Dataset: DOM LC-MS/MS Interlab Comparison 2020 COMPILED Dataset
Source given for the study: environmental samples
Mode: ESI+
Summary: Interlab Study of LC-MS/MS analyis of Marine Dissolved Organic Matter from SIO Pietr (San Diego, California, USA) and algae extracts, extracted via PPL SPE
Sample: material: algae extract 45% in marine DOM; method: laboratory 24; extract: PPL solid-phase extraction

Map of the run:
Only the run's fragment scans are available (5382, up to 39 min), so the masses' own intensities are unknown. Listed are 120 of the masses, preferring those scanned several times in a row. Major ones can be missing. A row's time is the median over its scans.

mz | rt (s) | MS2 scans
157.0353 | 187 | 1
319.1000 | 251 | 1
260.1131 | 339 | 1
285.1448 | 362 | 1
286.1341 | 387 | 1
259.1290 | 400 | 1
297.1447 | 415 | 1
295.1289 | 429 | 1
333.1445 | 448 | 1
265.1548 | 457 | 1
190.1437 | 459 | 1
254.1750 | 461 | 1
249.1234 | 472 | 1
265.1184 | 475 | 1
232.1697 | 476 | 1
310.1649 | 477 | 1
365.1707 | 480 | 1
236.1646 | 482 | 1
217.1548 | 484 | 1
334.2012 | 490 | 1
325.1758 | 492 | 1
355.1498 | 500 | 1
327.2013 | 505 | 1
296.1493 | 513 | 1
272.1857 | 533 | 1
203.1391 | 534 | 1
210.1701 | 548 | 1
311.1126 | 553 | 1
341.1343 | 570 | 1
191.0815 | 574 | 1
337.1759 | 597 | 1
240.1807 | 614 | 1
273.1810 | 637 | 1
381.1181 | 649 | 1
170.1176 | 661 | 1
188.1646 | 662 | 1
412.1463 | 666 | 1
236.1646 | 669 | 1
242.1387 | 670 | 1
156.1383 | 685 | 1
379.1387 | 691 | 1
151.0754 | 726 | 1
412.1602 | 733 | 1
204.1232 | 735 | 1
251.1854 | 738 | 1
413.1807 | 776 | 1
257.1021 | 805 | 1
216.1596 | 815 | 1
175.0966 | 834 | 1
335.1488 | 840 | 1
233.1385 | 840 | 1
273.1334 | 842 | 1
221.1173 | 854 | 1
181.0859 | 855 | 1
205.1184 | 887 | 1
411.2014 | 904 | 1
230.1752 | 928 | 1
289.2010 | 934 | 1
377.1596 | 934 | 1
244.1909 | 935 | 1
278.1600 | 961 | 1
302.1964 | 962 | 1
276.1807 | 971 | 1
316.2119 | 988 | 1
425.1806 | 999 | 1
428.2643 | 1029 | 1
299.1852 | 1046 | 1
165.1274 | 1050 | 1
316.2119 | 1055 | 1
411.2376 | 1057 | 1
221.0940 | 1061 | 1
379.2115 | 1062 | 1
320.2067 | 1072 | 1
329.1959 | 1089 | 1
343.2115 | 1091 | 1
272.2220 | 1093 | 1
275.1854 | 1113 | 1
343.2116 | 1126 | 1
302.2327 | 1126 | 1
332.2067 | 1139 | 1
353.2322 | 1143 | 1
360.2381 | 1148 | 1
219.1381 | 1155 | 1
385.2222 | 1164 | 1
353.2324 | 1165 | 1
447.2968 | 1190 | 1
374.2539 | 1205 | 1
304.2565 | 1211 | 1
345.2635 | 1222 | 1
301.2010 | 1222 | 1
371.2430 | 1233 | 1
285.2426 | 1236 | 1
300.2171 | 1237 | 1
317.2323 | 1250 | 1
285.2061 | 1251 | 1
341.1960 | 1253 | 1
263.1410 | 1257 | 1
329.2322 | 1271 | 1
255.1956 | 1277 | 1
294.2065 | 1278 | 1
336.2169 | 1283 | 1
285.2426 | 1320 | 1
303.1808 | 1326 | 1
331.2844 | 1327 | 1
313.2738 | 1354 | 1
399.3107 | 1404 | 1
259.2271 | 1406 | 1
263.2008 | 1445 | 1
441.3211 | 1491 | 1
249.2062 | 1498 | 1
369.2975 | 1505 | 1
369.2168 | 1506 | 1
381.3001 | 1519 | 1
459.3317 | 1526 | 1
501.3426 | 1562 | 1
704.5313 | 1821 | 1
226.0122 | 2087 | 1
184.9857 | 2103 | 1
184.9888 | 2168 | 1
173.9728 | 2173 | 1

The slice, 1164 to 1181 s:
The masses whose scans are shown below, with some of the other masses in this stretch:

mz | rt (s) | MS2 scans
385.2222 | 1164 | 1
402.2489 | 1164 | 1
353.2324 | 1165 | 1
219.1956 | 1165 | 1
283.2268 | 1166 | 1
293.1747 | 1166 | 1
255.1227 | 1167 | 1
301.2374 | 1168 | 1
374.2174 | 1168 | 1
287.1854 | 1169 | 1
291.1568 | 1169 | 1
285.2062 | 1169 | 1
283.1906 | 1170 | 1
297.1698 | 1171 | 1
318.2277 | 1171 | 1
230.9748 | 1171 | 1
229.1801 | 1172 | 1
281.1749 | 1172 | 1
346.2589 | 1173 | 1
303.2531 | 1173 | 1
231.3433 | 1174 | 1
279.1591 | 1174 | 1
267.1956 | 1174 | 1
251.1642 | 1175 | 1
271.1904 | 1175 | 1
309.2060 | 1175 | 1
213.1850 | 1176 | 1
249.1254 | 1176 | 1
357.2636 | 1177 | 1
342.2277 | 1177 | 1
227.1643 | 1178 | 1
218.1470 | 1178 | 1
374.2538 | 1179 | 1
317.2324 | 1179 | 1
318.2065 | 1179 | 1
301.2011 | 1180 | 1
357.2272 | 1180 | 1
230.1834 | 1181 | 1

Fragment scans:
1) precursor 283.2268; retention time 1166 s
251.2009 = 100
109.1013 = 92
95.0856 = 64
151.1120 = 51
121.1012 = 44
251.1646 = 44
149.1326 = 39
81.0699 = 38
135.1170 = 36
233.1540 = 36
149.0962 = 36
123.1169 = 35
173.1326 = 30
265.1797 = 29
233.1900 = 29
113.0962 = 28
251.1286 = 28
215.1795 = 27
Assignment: Composition C17H31O3+; not identified further.

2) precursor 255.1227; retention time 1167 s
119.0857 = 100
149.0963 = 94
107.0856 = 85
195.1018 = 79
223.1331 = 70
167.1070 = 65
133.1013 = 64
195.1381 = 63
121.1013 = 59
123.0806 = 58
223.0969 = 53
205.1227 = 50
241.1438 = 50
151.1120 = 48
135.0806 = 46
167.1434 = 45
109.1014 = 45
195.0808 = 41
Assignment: Likely formula C13H18O5 ([M+H]+, ion C13H19O5+).

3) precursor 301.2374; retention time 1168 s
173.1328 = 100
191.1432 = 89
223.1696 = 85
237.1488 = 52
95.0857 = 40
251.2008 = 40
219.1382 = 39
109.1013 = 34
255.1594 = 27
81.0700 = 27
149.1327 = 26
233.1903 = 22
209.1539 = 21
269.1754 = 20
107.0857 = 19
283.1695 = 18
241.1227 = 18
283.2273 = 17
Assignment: Likely formula C17H32O4 ([M+H]+, ion C17H33O4+).

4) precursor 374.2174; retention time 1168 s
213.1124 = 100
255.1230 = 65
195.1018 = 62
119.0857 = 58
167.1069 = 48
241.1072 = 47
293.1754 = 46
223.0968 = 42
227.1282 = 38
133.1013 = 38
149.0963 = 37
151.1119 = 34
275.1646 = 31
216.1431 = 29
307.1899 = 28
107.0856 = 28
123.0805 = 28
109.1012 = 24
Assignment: Ion formula probably C18H32NO7+. This spectrum alone may not be enough to confirm it.

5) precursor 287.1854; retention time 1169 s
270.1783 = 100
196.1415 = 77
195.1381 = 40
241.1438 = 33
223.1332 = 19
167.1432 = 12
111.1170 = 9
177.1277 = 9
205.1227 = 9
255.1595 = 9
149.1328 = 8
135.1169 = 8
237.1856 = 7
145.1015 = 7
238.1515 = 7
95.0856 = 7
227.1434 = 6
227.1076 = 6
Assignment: Likely formula C15H26O5 ([M+H]+, ion C15H27O5+). Much of the strong signal is not assigned to this ion.

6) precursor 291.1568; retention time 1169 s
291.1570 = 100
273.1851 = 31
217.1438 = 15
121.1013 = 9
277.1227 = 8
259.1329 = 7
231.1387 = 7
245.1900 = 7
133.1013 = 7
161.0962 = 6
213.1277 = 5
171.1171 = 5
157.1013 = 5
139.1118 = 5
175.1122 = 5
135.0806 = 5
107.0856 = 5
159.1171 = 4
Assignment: Ion formula probably C15H24NaO4+. This ion alone may not settle the call.

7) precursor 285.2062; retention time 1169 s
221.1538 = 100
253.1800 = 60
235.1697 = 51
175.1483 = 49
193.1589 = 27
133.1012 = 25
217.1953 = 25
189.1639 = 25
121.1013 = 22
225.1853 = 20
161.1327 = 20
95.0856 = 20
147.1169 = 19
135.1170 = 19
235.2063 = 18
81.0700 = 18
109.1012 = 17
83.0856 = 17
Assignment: Likely formula C16H28O4 ([M+H]+, ion C16H29O4+).

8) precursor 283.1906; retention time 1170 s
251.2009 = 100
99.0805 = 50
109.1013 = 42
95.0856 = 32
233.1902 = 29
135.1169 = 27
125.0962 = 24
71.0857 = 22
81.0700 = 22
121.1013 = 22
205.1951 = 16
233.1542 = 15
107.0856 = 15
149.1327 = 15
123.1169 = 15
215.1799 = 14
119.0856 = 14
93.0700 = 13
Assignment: Composition C16H27O4+; not identified further.

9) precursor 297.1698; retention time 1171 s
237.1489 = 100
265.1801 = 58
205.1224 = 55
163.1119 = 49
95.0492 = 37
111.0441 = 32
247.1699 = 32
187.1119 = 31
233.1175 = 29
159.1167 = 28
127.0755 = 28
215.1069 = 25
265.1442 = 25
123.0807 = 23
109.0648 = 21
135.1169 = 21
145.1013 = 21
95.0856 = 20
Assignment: Likely formula C16H24O5 ([M+H]+, ion C16H25O5+).

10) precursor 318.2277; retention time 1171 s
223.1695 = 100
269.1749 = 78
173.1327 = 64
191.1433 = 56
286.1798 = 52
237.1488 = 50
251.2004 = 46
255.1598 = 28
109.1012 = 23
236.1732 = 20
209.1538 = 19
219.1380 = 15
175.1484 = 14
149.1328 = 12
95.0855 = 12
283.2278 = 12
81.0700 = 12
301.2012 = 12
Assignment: Likely formula C16H28O5 ([M+NH4]+, ion C16H32NO5+). This scan alone may not settle the call.
Structure candidates for C16H28O5 [M+NH4]+, most likely first:
dimethyl 3-oxotetradecanedioate, COC(=O)CCCCCCCCCCC(=O)CC(=O)OC (0.29)
something else (0.71)

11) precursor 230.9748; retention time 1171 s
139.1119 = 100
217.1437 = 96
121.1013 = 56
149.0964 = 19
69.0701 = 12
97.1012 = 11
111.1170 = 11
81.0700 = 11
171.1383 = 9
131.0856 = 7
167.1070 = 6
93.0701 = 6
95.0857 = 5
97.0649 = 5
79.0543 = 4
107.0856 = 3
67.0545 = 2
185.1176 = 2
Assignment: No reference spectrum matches. Formula: undetermined.

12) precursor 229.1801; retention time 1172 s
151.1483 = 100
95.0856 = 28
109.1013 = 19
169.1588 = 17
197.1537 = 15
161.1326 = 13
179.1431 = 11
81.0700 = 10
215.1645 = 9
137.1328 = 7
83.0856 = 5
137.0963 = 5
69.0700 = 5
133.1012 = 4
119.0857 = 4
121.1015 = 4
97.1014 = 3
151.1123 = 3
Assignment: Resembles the [M+H]+ spectrum of FA 12:1;O (m/z 215.1642); the precursor differs by +CH2. Ion C13H25O3+, neutral C13H24O3. Treat the relationship as a lead only.

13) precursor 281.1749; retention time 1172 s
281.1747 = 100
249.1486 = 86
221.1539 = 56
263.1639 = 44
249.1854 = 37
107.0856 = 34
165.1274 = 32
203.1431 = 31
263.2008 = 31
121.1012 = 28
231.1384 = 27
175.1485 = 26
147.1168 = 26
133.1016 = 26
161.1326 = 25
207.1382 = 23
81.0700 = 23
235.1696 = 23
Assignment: Composition C16H25O4+; not identified further.

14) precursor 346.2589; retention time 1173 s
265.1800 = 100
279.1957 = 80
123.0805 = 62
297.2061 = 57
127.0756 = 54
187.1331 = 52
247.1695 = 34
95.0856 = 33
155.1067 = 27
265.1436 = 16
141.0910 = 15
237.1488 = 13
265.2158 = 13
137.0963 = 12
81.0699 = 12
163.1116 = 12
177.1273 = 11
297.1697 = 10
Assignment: Likely formula C18H32O5 ([M+NH4]+, ion C18H36NO5+).

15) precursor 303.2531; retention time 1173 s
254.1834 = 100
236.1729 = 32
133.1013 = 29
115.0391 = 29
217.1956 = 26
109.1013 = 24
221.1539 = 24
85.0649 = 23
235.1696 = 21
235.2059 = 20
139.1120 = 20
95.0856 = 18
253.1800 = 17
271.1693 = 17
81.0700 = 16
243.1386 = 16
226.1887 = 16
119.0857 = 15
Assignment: Ion formula probably C17H35O4+.

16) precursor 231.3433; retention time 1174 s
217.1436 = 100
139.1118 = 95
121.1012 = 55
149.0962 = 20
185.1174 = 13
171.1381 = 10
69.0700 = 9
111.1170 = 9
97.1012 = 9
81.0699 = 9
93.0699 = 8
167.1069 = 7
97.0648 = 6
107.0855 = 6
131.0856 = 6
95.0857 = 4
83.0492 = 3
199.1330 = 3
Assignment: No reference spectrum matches. Formula: undetermined.

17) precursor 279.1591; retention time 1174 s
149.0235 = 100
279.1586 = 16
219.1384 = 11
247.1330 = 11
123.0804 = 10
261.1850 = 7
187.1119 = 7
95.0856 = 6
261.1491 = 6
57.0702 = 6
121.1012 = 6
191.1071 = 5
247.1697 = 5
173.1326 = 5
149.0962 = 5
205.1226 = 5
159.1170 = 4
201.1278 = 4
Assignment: Tentatively Butyl isobutyl phthalate, CCCCOC(=O)c1ccccc1C(=O)OCC(C)C or a related isomer (C16H22O4, [M+H]+). Class: Benzene and substituted derivatives.

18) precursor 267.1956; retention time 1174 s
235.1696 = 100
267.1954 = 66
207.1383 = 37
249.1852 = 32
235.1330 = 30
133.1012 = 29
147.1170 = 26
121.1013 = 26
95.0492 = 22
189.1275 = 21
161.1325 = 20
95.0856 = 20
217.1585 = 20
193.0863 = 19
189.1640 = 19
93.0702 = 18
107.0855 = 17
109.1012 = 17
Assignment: Composition C16H27O3+; not identified further.

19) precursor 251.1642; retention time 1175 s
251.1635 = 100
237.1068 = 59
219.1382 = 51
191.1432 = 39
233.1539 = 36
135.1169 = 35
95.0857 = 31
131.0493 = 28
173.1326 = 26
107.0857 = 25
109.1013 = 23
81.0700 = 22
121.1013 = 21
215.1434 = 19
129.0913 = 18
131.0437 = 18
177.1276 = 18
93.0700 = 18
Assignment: Likely formula C15H22O3 ([M+H]+, ion C15H23O3+). This scan alone may not settle the call.

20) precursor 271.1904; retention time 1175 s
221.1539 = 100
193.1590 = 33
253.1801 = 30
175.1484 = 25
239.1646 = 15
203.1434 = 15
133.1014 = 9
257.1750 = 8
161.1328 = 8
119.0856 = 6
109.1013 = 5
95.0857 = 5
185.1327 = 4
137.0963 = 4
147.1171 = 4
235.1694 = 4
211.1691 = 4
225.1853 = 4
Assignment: A weak lead: FA 14:2;O2 methyl ester, C15H26O4, [M+H]+.

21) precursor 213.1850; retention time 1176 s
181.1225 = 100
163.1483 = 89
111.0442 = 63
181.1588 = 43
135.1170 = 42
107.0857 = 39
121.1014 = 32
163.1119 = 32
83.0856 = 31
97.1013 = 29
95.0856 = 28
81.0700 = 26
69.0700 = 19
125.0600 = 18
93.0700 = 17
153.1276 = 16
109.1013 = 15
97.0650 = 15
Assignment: Likely formula C13H24O2 ([M+H]+, ion C13H25O2+).

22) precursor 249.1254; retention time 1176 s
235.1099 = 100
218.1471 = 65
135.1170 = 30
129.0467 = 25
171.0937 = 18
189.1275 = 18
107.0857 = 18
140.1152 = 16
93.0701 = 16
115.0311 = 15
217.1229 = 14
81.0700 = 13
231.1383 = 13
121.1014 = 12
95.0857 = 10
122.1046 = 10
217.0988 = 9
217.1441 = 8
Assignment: Likely formula C12H21ClO3 ([M+H]+, ion C12H22ClO3+).

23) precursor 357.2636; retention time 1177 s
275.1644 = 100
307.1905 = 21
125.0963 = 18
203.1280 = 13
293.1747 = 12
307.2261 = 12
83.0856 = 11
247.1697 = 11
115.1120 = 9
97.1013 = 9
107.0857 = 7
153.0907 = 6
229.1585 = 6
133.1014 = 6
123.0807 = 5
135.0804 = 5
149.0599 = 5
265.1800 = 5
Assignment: Ion formula probably C20H37O5+. Much of the strong signal is not assigned to this ion.

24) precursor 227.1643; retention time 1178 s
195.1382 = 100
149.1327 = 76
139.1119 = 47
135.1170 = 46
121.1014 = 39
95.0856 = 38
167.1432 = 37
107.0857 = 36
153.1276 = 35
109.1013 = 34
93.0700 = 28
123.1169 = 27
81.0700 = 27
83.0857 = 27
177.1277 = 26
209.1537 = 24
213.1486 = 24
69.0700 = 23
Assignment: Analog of Methyl jasmonate (CCC=CCC1C(=O)CCC1CC(=O)OC); mass difference +2.0157, +H2. So [M+H]+ of C13H22O3. The link is tentative.

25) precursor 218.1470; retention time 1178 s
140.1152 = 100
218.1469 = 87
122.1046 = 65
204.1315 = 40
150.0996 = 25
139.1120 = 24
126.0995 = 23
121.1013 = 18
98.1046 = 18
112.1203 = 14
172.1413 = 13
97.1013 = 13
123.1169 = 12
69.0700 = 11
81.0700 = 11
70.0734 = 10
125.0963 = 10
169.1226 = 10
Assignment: Composition C11H21O4+; not identified further. The selected precursor is its M+1 isotope peak.

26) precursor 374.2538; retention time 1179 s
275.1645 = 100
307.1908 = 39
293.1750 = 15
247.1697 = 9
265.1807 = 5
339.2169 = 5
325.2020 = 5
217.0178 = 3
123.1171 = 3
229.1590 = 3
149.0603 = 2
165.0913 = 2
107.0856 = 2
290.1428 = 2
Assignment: Likely formula C19H32O6 ([M+NH4]+, ion C19H36NO6+).

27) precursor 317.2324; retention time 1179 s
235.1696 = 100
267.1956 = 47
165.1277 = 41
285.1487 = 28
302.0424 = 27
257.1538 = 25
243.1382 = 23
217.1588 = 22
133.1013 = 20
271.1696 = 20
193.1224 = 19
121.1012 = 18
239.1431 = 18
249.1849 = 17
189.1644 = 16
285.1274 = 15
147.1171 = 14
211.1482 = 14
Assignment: Likely formula C17H32O5 ([M+H]+, ion C17H33O5+).

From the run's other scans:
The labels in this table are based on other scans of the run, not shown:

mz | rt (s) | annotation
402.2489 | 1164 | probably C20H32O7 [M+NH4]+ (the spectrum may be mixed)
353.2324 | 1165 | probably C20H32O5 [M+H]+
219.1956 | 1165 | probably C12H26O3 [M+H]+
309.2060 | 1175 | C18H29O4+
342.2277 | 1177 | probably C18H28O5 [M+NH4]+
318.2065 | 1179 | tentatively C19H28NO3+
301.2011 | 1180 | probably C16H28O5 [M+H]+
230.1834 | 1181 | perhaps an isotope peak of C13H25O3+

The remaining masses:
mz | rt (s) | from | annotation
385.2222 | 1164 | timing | probably [M+H]+ of the molecule that gives 402.2489 (C20H32O7)
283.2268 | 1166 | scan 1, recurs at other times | C17H31O3+ (perhaps background, or a peak's tail)
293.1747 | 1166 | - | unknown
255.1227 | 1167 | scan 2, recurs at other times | probably C13H18O5 [M+H]+ (perhaps background, or a peak's tail)
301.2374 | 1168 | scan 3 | probably C17H32O4 [M+H]+
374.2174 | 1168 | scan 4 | tentatively C18H32NO7+
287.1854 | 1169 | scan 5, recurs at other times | probably C15H26O5 [M+H]+ (the spectrum may be mixed) (perhaps background, or a peak's tail)
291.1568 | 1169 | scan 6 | tentatively C15H24NaO4+
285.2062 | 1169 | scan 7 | probably C16H28O4 [M+H]+
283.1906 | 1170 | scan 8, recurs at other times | C16H27O4+ (perhaps background, or a peak's tail)
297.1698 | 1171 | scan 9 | probably C16H24O5 [M+H]+
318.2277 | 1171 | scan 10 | probably C16H28O5 [M+NH4]+
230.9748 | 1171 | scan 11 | unknown
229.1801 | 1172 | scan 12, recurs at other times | probably C13H24O3 [M+H]+ (perhaps background, or a peak's tail)
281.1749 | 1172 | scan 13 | C16H25O4+
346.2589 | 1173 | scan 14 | probably C18H32O5 [M+NH4]+
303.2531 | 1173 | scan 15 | tentatively C17H35O4+
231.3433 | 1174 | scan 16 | unknown
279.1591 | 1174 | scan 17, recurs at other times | tentatively Butyl isobutyl phthalate or an isomer, C16H22O4 [M+H]+, usually a lab contaminant (perhaps background, or a peak's tail)
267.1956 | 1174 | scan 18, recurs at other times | C16H27O3+ (perhaps background, or a peak's tail)
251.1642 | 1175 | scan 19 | probably C15H22O3 [M+H]+
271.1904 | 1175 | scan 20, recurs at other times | tentatively FA 14:2;O2 methyl ester, C15H26O4 [M+H]+ (perhaps background, or a peak's tail)
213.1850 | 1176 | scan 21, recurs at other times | probably C13H24O2 [M+H]+ (perhaps background, or a peak's tail)
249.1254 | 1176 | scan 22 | probably C12H21ClO3 [M+H]+
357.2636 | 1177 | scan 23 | tentatively C20H37O5+ (the spectrum may be mixed)
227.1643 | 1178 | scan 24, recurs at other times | probably C13H22O3 [M+H]+ (perhaps background, or a peak's tail)
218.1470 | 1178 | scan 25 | perhaps an isotope peak of C11H21O4+
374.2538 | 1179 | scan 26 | probably C19H32O6 [M+NH4]+
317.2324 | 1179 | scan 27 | probably C17H32O5 [M+H]+
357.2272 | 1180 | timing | probably [M+H]+ of the molecule that gives 374.2538 (C19H32O6)

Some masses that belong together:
- At 1164 s, 2 masses probably come from one molecule, C20H32O7: 402.2489 [M+NH4]+ and 385.2222 [M+H]+.
- At 1179 s, 2 masses probably come from one molecule, C19H32O6: 374.2538 [M+NH4]+ and 357.2272 [M+H]+.